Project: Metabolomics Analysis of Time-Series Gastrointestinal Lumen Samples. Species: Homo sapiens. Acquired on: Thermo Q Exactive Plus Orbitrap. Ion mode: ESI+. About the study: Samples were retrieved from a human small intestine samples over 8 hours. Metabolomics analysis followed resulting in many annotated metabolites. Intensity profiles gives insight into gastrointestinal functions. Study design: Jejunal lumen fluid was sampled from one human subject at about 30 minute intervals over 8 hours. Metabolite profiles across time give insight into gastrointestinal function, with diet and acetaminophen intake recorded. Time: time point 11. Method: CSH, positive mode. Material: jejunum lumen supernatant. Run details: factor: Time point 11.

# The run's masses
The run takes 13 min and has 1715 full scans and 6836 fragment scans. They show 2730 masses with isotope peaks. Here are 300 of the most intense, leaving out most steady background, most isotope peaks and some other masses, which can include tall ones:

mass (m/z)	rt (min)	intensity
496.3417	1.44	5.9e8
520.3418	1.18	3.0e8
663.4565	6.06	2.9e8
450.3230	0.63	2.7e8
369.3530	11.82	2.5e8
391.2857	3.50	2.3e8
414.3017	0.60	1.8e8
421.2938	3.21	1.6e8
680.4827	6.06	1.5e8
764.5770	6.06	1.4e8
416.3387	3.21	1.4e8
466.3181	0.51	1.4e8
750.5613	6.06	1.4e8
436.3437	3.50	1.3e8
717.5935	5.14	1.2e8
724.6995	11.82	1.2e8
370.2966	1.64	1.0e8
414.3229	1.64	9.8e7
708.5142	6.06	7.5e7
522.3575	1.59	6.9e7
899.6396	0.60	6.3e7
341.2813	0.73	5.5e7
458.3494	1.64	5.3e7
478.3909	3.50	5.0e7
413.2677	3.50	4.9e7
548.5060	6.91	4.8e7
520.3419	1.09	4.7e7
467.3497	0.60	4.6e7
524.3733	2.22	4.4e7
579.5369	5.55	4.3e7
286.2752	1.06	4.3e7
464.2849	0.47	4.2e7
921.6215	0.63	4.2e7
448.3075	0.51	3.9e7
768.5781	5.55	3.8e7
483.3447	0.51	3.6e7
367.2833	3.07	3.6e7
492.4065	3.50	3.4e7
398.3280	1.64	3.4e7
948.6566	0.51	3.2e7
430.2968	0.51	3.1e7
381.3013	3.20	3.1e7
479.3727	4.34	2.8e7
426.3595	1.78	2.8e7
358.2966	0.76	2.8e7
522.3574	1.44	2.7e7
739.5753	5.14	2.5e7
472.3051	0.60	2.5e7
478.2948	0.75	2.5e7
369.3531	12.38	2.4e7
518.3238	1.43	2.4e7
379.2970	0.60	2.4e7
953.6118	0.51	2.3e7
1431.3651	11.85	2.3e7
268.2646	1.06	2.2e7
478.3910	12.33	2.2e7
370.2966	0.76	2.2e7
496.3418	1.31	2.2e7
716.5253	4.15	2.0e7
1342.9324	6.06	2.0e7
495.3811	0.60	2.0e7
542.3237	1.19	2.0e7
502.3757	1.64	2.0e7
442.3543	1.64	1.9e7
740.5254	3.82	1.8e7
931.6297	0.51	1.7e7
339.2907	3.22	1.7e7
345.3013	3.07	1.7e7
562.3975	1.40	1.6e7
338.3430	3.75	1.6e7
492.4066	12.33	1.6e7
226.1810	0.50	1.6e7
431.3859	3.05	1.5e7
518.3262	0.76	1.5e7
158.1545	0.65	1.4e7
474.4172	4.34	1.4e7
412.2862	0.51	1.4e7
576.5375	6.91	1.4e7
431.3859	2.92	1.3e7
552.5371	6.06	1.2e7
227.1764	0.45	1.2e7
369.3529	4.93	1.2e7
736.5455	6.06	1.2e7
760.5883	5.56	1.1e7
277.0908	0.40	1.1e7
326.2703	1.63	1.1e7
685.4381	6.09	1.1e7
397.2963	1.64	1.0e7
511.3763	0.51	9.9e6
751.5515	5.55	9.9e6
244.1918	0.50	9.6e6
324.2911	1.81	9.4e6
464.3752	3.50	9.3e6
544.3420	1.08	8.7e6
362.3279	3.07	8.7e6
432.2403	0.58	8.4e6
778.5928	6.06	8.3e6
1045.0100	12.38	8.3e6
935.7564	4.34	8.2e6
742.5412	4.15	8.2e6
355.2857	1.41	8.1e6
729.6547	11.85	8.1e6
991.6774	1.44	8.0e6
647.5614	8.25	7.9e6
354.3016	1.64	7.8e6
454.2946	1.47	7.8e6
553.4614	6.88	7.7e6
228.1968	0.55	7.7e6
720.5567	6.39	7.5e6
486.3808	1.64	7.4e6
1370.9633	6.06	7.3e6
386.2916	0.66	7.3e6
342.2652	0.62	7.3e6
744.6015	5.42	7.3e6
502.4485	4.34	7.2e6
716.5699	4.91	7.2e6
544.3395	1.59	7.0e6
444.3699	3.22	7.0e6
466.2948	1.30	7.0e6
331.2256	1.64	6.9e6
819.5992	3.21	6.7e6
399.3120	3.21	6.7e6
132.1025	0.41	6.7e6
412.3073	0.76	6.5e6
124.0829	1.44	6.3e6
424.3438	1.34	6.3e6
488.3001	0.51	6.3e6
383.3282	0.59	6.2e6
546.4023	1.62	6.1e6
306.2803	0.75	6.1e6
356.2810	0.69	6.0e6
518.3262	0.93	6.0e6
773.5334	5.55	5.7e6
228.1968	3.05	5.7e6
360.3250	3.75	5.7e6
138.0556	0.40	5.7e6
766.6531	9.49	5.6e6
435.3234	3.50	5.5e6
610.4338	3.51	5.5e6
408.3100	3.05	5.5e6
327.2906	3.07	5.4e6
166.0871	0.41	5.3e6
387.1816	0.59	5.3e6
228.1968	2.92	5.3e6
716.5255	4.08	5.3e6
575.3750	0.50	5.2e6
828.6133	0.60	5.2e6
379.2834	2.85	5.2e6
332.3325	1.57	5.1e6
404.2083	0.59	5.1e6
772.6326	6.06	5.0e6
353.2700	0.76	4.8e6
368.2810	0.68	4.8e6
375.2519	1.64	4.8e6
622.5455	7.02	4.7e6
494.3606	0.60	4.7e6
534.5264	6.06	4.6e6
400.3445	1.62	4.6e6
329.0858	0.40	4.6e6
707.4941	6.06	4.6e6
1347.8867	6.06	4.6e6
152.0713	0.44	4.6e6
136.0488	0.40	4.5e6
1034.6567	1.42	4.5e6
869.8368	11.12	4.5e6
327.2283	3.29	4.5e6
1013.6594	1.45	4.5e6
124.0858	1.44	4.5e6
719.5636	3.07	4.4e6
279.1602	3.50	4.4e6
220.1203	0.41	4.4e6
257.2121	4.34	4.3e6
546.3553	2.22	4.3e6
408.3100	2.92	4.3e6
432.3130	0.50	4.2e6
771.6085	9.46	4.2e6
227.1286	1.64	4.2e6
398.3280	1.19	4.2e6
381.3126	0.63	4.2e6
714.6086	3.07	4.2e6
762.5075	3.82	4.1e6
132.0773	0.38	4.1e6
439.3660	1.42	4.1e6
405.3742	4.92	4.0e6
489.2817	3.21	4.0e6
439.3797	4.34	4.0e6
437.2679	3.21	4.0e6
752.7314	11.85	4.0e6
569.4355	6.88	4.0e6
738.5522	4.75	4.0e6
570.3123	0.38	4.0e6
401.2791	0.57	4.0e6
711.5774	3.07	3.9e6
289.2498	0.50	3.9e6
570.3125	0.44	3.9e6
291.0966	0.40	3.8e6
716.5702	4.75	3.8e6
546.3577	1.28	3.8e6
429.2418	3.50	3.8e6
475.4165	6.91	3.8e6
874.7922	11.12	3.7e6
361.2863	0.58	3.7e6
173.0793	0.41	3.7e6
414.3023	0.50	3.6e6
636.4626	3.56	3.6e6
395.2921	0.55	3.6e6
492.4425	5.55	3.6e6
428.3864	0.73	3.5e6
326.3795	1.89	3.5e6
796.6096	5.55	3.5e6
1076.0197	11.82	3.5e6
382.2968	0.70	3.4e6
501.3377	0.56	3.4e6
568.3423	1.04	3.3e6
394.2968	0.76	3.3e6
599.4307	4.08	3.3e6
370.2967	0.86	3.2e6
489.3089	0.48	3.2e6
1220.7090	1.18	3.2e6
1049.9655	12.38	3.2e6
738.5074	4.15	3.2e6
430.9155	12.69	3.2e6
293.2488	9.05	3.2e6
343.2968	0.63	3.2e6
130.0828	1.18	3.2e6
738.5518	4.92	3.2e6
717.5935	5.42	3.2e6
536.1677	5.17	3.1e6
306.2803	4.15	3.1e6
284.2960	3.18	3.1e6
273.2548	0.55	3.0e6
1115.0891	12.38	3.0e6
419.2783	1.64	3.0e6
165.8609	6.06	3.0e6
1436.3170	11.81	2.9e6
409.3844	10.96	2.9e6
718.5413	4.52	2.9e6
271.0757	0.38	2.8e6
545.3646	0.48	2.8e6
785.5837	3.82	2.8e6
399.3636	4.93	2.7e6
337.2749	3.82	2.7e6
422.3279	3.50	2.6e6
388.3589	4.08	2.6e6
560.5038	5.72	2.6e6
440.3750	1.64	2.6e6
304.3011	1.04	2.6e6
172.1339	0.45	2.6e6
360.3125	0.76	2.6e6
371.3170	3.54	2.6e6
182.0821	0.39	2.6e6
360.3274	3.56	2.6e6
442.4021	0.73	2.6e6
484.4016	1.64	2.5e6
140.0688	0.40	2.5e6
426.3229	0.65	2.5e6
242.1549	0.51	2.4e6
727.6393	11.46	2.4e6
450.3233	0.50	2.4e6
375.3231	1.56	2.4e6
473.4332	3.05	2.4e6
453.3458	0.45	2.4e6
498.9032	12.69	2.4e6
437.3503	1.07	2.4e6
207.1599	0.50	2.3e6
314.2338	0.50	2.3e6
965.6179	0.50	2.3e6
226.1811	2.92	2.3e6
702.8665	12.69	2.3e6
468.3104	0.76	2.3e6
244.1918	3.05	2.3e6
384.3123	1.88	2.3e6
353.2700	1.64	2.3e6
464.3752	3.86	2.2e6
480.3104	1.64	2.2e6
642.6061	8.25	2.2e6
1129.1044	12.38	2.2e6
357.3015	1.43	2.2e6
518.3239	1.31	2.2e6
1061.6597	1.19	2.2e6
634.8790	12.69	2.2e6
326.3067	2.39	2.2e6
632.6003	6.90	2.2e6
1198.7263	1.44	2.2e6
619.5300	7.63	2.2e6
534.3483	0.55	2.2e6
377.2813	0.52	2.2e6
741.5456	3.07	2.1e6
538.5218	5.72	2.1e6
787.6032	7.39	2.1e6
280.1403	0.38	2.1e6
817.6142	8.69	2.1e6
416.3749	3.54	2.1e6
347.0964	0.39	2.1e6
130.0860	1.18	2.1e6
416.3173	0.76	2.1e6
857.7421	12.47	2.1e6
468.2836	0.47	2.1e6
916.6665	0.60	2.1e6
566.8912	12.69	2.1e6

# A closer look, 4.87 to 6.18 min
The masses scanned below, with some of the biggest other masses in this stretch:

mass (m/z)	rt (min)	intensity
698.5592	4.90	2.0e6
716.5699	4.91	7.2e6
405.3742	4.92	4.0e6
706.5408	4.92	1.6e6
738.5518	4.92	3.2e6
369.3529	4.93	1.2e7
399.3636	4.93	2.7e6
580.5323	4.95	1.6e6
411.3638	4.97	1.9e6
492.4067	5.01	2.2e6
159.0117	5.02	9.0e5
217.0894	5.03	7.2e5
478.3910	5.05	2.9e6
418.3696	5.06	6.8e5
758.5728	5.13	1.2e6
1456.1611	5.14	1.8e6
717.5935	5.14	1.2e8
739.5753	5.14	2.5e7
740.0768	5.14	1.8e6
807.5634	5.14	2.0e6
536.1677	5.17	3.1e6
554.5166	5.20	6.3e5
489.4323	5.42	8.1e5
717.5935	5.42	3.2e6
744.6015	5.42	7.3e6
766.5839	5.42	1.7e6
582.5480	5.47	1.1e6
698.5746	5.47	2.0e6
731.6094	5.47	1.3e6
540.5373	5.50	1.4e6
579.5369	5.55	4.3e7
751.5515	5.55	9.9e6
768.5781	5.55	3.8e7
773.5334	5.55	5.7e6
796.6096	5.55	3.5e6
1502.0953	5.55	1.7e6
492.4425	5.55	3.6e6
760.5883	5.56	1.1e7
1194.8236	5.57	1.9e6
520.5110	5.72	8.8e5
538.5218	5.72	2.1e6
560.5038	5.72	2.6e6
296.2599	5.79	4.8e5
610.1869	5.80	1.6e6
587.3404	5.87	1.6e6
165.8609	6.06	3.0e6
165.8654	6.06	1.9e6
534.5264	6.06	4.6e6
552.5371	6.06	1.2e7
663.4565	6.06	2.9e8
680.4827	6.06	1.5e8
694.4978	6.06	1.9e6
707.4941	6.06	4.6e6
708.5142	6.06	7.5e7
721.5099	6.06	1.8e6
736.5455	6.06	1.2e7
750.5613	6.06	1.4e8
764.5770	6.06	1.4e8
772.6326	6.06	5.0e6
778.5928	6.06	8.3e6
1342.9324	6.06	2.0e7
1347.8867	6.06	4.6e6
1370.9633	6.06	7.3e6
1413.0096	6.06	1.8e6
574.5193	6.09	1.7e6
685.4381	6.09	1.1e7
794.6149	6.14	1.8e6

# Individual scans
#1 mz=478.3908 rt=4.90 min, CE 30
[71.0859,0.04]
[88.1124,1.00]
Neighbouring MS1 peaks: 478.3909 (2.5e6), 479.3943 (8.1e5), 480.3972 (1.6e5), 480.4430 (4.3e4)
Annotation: Ion formula probably C29H52NO4+.
Assigned peaks:
  88.1124 = C5H14N+

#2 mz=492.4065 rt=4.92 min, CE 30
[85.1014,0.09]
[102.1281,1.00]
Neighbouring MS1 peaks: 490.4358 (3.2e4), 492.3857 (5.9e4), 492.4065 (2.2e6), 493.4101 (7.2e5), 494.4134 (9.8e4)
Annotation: Ion formula probably C30H54NO4+.
Assigned peaks:
  85.1014 = C6H13+

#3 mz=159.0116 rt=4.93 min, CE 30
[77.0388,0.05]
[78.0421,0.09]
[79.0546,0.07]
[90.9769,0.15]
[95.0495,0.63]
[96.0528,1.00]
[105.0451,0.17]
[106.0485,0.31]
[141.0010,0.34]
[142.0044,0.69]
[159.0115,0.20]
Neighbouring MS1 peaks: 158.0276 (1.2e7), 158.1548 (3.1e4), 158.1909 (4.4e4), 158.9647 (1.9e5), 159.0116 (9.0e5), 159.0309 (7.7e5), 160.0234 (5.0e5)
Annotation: Composition C6H7O3S+; not identified further. Some main peaks are unassigned, so the spectrum may be mixed. The spectrum may be mixed.

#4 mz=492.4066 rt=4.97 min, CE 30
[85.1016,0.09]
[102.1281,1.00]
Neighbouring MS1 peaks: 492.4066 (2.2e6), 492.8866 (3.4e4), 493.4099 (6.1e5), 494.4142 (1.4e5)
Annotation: Ion formula probably C30H54NO4+.
Assigned peaks:
  85.1016 = C6H13+

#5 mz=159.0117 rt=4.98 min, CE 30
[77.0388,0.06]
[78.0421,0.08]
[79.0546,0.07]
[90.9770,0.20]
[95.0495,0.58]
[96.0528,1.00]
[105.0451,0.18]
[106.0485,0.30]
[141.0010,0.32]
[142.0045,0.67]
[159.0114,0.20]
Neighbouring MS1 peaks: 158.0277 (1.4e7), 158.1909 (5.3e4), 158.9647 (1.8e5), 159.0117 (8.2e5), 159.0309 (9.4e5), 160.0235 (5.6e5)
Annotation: Composition C6H7O3S+; not identified further. Some main peaks are unassigned, so the spectrum may be mixed. The spectrum may be mixed.

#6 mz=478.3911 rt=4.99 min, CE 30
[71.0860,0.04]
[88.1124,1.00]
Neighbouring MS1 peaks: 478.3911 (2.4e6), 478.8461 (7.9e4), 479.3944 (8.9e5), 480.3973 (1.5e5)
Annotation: Ion formula probably C29H52NO4+.
Assigned peaks:
  88.1124 = C5H14N+

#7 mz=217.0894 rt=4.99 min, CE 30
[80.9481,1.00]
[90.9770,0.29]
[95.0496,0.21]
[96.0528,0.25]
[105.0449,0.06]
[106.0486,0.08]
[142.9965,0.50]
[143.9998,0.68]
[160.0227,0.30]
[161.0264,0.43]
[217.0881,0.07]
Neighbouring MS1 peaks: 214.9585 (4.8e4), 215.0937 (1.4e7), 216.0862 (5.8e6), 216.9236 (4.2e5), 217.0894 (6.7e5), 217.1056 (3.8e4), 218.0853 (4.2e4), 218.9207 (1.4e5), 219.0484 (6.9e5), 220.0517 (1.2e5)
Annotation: Losses from the precursor: C4H8 to 161.0264. By mass alone: 95.0496 C6H7O+.

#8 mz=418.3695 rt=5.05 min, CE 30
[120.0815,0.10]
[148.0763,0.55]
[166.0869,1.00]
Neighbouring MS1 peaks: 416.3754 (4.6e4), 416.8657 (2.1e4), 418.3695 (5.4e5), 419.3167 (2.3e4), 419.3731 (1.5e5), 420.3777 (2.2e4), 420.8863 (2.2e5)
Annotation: Composition C27H48NO2+; not identified further.
Assigned peaks:
  166.0869 = C9H12NO2+
  148.0763 = C9H10NO+
  120.0815 = C8H10N+

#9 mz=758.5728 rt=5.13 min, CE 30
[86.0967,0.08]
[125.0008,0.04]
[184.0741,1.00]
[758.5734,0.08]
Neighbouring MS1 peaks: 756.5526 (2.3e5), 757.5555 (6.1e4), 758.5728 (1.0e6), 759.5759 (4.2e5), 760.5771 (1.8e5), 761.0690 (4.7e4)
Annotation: [M+H]+ of PC 34:2, C42H80NO8P.
Assigned peaks:
  758.5734 = C42H81NO8P+ (precursor)
  184.0741 = C5H15NO4P+
  86.0967 = C5H12N+

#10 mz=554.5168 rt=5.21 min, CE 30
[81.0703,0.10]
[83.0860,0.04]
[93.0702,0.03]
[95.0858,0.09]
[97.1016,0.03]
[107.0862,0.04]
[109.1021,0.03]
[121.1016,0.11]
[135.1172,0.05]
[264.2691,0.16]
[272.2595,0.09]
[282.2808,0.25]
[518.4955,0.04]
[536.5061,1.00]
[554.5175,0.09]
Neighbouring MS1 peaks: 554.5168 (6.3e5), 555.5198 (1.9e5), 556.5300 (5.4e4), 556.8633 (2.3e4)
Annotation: C34H68NO4+; most likely C34H67NO4 as [M+H]+. No structure assigned.
Assigned peaks:
  554.5175 = C34H68NO4+ (precursor)
  536.5061 = C34H66NO3+
  282.2808 = C18H36NO+
  272.2595 = C16H34NO2+
  264.2691 = C18H34N+
  135.1172 = C10H15+
  121.1016 = C9H13+
  95.0858 = C7H11+
  81.0703 = C6H9+

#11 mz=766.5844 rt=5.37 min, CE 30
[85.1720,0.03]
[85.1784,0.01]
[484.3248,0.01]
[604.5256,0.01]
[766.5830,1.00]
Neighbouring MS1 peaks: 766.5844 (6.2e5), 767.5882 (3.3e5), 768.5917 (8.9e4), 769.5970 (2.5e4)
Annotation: Composition C42H81NNaO9+; not identified further. This ion alone may not settle the call.

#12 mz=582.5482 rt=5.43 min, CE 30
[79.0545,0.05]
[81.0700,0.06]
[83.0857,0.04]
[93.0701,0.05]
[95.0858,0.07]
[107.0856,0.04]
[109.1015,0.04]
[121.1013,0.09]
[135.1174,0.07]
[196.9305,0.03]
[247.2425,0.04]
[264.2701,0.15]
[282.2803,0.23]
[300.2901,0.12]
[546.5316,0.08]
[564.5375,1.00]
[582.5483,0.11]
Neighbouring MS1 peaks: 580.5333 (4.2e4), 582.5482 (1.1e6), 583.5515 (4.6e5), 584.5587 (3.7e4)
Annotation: Composition C36H72NO4+; not identified further.
Assigned peaks:
  582.5483 = C36H72NO4+ (precursor)
  564.5375 = C36H70NO3+
  300.2901 = C18H38NO2+
  282.2803 = C18H36NO+
  264.2701 = C18H34N+
  135.1174 = C10H15+
  121.1013 = C9H13+
  109.1015 = C8H13+
  107.0856 = C8H11+
  95.0858 = C7H11+
  93.0701 = C7H9+
  81.0700 = C6H9+
  79.0545 = C6H7+

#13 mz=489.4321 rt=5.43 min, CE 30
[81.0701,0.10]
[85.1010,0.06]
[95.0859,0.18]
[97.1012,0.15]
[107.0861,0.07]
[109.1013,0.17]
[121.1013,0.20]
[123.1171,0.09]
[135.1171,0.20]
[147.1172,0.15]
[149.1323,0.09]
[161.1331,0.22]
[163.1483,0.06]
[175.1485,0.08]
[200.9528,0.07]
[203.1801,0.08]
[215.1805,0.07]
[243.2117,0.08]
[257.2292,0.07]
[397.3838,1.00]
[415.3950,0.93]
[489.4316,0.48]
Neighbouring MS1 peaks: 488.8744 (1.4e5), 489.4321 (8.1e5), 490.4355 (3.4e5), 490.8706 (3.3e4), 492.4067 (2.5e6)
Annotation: C32H57O3+; most likely C32H56O3 as [M+H]+. No structure assigned.
Assigned peaks:
  489.4316 = C32H57O3+ (precursor)
  415.3950 = C29H51O+
  397.3838 = C29H49+
  243.2117 = C18H27+
  215.1805 = C16H23+
  203.1801 = C15H23+
  175.1485 = C13H19+
  163.1483 = C12H19+
  161.1331 = C12H17+
  149.1323 = C11H17+
  147.1172 = C11H15+
  135.1171 = C10H15+
  123.1171 = C9H15+
  121.1013 = C9H13+
  109.1013 = C8H13+
  107.0861 = C8H11+
  97.1012 = C7H13+
  95.0859 = C7H11+
  85.1010 = C6H13+
  81.0701 = C6H9+

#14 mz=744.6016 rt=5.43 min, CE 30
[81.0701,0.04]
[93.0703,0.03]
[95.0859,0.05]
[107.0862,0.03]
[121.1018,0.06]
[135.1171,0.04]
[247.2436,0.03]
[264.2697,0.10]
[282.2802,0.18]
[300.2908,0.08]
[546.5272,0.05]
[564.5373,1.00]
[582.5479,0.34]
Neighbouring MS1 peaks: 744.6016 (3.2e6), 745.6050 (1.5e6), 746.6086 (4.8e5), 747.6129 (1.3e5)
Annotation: Composition C42H82NO9+; not identified further.
Assigned peaks:
  582.5479 = C36H72NO4+
  564.5373 = C36H70NO3+
  546.5272 = C36H68NO2+
  300.2908 = C18H38NO2+
  282.2802 = C18H36NO+
  264.2697 = C18H34N+
  121.1018 = C9H13+
  95.0859 = C7H11+
  81.0701 = C6H9+

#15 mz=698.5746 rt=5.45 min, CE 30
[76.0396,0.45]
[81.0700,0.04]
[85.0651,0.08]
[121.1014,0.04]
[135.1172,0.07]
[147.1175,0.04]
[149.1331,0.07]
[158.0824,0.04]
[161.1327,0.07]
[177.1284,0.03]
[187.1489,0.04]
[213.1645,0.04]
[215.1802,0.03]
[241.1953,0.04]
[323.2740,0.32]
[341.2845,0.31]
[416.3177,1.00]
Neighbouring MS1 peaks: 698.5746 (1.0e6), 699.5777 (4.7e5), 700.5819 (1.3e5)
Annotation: Composition C44H76NO5+; not identified further.
Assigned peaks:
  416.3177 = C26H42NO3+
  341.2845 = C24H37O+
  323.2740 = C24H35+
  161.1327 = C12H17+
  149.1331 = C11H17+
  135.1172 = C10H15+
  85.0651 = C5H9O+
  76.0396 = C2H6NO2+

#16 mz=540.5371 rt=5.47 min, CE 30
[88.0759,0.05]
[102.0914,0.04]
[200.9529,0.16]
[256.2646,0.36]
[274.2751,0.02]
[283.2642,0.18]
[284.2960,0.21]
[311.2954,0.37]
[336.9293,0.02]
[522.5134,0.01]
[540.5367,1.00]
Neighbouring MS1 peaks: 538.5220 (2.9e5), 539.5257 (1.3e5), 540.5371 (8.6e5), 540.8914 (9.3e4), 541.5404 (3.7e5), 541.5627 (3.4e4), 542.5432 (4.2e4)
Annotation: Composition C34H70NO3+; not identified further.
Assigned peaks:
  540.5367 = C34H70NO3+ (precursor)
  311.2954 = C20H39O2+
  284.2960 = C18H38NO+
  283.2642 = C18H35O2+
  274.2751 = C16H36NO2+
  256.2646 = C16H34NO+
  102.0914 = C5H12NO+
  88.0759 = C4H10NO+

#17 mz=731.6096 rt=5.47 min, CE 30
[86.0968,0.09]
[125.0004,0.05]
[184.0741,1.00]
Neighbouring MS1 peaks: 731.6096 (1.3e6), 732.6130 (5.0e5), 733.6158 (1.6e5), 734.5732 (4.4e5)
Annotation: Composition C41H84N2O6P+; not identified further.
Assigned peaks:
  184.0741 = C5H15NO4P+
  125.0004 = C2H6O4P+
  86.0968 = C5H12N+

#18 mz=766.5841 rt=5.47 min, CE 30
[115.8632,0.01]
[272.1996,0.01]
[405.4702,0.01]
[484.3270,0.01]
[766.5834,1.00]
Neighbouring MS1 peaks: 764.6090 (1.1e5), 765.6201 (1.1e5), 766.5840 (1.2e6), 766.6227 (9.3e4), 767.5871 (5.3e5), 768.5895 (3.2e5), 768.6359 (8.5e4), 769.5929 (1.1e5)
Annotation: [M+Na]+ of HexCer 36:1;O3, C42H81NO9. This ion alone may not settle the call.
Assigned peaks:
  766.5834 = C42H81NNaO9+ (precursor)
  484.3270 = C24H47NNaO7+
  272.1996 = C16H27NNaO+

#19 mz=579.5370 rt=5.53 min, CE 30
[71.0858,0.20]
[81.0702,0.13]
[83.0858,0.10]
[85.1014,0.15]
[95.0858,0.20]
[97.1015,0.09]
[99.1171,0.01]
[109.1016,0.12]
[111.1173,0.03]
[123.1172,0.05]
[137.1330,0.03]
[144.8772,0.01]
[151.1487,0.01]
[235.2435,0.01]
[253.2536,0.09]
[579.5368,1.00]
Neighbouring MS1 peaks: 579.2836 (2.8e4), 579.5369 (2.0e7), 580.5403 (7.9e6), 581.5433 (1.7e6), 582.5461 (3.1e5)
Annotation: Composition C37H71O4+; not identified further.
Assigned peaks:
  579.5368 = C37H71O4+ (precursor)
  253.2536 = C17H33O+
  235.2435 = C17H31+
  151.1487 = C11H19+
  137.1330 = C10H17+
  123.1172 = C9H15+
  111.1173 = C8H15+
  109.1016 = C8H13+
  99.1171 = C7H15+
  97.1015 = C7H13+
  95.0858 = C7H11+
  85.1014 = C6H13+
  83.0858 = C6H11+
  81.0702 = C6H9+
  71.0858 = C5H11+

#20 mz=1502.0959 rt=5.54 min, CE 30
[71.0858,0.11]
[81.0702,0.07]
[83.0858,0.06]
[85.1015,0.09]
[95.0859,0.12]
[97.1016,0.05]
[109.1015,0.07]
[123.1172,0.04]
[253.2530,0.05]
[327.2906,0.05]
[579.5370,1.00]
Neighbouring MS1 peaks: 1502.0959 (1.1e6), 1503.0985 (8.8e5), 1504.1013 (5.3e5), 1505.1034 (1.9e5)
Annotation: Composition C80H159O20P2+; not identified further. This ion alone may not settle the call. Some main peaks are unassigned, so the spectrum may be mixed.

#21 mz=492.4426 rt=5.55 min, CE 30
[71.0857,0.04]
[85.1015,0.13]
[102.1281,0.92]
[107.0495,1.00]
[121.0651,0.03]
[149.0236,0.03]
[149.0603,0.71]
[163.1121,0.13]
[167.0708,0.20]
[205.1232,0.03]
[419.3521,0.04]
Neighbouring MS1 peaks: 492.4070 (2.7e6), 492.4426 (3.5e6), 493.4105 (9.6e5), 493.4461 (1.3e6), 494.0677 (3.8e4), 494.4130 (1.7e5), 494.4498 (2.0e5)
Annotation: Composition C31H58NO3+; not identified further. Class: Fatty Acyls.
Assigned peaks:
  167.0708 = C9H11O3+
  163.1121 = C11H15O+
  149.0603 = C9H9O2+
  107.0495 = C7H7O+
  85.1015 = C6H13+
  71.0857 = C5H11+

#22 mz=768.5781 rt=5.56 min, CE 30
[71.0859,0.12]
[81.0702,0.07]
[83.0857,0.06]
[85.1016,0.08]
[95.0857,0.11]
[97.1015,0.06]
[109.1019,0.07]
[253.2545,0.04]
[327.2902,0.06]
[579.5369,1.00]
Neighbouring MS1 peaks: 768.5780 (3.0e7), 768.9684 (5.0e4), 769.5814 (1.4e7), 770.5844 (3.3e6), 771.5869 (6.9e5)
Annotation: [M+NH4]+ of PG 34:0, C40H79O10P (rule-based lipid annotation).
Assigned peaks:
  579.5369 = C37H71O4+
  327.2902 = C20H39O3+
  253.2545 = C17H33O+
  109.1019 = C8H13+
  97.1015 = C7H13+
  95.0857 = C7H11+
  85.1016 = C6H13+
  83.0857 = C6H11+
  81.0702 = C6H9+
  71.0859 = C5H11+

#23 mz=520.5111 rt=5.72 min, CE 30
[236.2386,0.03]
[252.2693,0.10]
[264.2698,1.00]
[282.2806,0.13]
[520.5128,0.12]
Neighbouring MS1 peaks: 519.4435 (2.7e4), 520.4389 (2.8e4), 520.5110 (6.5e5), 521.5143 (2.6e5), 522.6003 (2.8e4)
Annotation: ceramide; Cer 18:1;O2/16:0; C34H67NO3; [M+H-H2O]+. Double-bond positions are not determined.
Assigned peaks:
  520.5128 = C34H66NO2+ (precursor)
  282.2806 = C18H36NO+
  264.2698 = C18H34N+
  252.2693 = C17H34N+

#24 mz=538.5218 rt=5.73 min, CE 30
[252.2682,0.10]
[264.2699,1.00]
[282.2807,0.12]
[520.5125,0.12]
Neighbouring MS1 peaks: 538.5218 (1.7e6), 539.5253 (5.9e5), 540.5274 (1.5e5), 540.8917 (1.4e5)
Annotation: Elutes with scan 23, and together they fit one molecule, C34H67NO3, as [M+H-H2O]+ there and [M+H]+ here. [M+H]+ of Cer 18:1;O2/16:0, C34H67NO3 (rule-based lipid annotation).
Assigned peaks:
  282.2807 = C18H36NO+
  264.2699 = C18H34N+

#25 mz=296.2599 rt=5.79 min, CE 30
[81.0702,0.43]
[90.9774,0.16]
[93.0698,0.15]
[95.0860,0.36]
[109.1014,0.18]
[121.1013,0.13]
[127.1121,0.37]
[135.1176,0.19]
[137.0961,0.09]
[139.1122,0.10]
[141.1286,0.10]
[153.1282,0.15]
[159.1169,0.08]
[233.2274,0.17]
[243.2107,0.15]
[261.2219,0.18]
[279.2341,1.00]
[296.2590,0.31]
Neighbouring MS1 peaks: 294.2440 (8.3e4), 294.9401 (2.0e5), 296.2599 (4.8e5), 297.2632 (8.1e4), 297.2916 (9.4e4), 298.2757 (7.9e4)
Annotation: Composition C18H34NO2+; not identified further.
Assigned peaks:
  296.2590 = C18H34NO2+ (precursor)
  261.2219 = C18H29O+
  243.2107 = C18H27+
  233.2274 = C17H29+
  159.1169 = C12H15+
  153.1282 = C10H17O+
  141.1286 = C9H17O+
  139.1122 = C9H15O+
  137.0961 = C9H13O+
  135.1176 = C10H15+
  127.1121 = C8H15O+
  121.1013 = C9H13+
  109.1014 = C8H13+
  95.0860 = C7H11+
  93.0698 = C7H9+
  81.0702 = C6H9+

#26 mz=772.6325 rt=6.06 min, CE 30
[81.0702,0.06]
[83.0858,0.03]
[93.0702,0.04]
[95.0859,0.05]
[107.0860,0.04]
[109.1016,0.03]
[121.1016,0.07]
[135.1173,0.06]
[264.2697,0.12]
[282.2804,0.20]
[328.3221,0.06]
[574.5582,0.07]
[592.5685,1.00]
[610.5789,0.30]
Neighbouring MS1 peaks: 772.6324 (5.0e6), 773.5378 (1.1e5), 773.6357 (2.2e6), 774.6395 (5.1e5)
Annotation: A weak lead: HexCer 38:1;O3, C44H85NO9, [M+H]+.
Assigned peaks:
  610.5789 = C38H76NO4+
  592.5685 = C38H74NO3+
  574.5582 = C38H72NO2+
  328.3221 = C20H42NO2+
  282.2804 = C18H36NO+
  264.2697 = C18H34N+
  135.1173 = C10H15+
  121.1016 = C9H13+
  95.0859 = C7H11+
  93.0702 = C7H9+
  81.0702 = C6H9+

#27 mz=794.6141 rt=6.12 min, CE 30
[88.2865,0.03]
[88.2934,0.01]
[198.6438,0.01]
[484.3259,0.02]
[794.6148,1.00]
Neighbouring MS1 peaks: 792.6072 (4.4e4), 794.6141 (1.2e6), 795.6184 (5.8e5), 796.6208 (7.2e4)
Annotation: Composition C44H85NNaO9+; not identified further. This ion alone may not settle the call.

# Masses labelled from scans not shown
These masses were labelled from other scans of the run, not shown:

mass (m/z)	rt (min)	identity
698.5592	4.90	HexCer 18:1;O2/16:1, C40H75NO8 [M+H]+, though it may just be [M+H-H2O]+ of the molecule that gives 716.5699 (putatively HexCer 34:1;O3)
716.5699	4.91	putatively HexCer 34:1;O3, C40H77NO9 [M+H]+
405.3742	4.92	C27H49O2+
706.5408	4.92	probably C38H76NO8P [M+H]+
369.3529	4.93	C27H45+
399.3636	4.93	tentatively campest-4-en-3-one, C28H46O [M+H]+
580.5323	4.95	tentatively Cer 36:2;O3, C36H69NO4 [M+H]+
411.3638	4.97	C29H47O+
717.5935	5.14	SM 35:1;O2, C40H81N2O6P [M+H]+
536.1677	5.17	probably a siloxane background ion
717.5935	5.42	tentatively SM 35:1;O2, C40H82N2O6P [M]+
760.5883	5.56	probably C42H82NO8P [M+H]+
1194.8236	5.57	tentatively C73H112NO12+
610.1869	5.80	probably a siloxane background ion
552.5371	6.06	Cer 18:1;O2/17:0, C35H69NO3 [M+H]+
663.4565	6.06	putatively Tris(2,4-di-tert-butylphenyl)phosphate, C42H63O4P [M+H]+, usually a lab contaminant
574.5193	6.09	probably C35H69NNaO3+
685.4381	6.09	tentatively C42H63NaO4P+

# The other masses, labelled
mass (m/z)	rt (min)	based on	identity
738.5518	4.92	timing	probably [M+Na]+ of the molecule that gives 716.5699 (putatively HexCer 34:1;O3)
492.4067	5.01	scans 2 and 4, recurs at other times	tentatively C30H54NO4+ (perhaps background, or a peak's tail)
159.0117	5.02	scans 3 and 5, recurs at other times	probably C6H7O3S+ (the spectrum may be mixed) (perhaps background, or a peak's tail)
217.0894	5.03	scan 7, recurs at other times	no label (perhaps background, or a peak's tail)
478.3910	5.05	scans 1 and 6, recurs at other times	tentatively C29H52NO4+ (perhaps background, or a peak's tail)
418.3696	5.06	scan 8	C27H48NO2+
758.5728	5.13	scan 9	PC 34:2, C42H80NO8P [M+H]+
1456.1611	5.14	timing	probably [2M+Na]+ of the molecule that gives 717.5935 (SM 35:1;O2)
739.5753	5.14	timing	probably [M+Na]+ of the molecule that gives 717.5935 (SM 35:1;O2)
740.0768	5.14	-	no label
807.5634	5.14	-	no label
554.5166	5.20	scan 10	probably C34H67NO4 [M+H]+
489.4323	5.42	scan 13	probably C32H56O3 [M+H]+
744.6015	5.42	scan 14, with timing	probably [M+H]+ of the molecule that gives 766.5839 (likely HexCer 36:1;O3)
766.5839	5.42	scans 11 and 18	likely HexCer 36:1;O3, C42H81NO9 [M+Na]+
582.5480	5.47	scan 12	C36H72NO4+
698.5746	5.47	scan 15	C44H76NO5+
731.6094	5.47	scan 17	C41H84N2O6P+
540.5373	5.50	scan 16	C34H70NO3+
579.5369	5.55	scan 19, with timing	C37H71O4+, probably an in-source fragment of the molecule that gives 768.5781 (PG 34:0 or its isomer BMP)
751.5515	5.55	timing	probably [M+H]+ of the molecule that gives 768.5781 (PG 34:0 or its isomer BMP)
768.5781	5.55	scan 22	PG 34:0 or its isomer BMP, C40H79O10P [M+NH4]+
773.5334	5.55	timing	probably [M+Na]+ of the molecule that gives 768.5781 (PG 34:0 or its isomer BMP)
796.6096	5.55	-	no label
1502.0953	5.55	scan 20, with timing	probably [2M+H]+ of the molecule that gives 768.5781 (PG 34:0 or its isomer BMP)
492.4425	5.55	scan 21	C31H58NO3+
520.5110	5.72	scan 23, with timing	probably [M+H-H2O]+ of the molecule that gives 538.5218 (Cer 18:1;O2/16:0)
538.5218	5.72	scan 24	Cer 18:1;O2/16:0, C34H67NO3 [M+H]+
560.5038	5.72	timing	probably [M+Na]+ of the molecule that gives 538.5218 (Cer 18:1;O2/16:0)
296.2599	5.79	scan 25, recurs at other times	C18H34NO2+ (perhaps background, or a peak's tail)
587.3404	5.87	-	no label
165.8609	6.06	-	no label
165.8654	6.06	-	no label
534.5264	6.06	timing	probably [M+H-H2O]+ of the molecule that gives 552.5371 (Cer 18:1;O2/17:0)
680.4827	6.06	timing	probably [M+NH4]+ of the molecule that gives 663.4565 (putatively Tris(2,4-di-tert-butylphenyl)phosphate), usually a lab contaminant
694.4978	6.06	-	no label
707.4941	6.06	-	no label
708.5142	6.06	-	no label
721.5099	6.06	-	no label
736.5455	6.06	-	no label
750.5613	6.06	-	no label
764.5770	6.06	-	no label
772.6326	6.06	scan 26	tentatively HexCer 38:1;O3, C44H85NO9 [M+H]+
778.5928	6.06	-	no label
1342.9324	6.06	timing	probably [2M+NH4]+ of the molecule that gives 663.4565 (putatively Tris(2,4-di-tert-butylphenyl)phosphate), usually a lab contaminant
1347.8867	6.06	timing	probably [2M+Na]+ of the molecule that gives 663.4565 (putatively Tris(2,4-di-tert-butylphenyl)phosphate), usually a lab contaminant
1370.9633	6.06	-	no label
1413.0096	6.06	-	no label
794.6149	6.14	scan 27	probably C44H85NNaO9+

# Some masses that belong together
- At 4.91 min, 2 masses probably come from one molecule, putatively HexCer 34:1;O3 (C40H77NO9): 716.5699 [M+H]+ and 738.5518 [M+Na]+.
- At 5.14 min, 3 masses probably come from one molecule, SM 35:1;O2 (C40H81N2O6P): 717.5935 [M+H]+, 739.5753 [M+Na]+ and 1456.1611 [2M+Na]+.
- At 5.42 min, 2 masses probably come from one molecule, likely HexCer 36:1;O3 (C42H81NO9): 766.5839 [M+Na]+ and 744.6015 [M+H]+.
- At 5.55 min, 5 masses probably come from one molecule, PG 34:0 or its isomer BMP (C40H79O10P): 768.5781 [M+NH4]+, 751.5515 [M+H]+, 773.5334 [M+Na]+, 1502.0953 [2M+H]+ and 579.5369 fragment.
- At 5.72 min, 3 masses probably come from one molecule, Cer 18:1;O2/16:0 (C34H67NO3): 538.5218 [M+H]+, 560.5038 [M+Na]+ and 520.5110 [M+H-H2O]+.
- At 6.06 min, 4 masses probably come from one molecule, putatively Tris(2,4-di-tert-butylphenyl)phosphate (C42H63O4P), usually a lab contaminant: 663.4565 [M+H]+, 680.4827 [M+NH4]+, 1347.8867 [2M+Na]+ and 1342.9324 [2M+NH4]+.
- At 6.06 min, 2 masses probably come from one molecule, Cer 18:1;O2/17:0 (C35H69NO3): 552.5371 [M+H]+ and 534.5264 [M+H-H2O]+.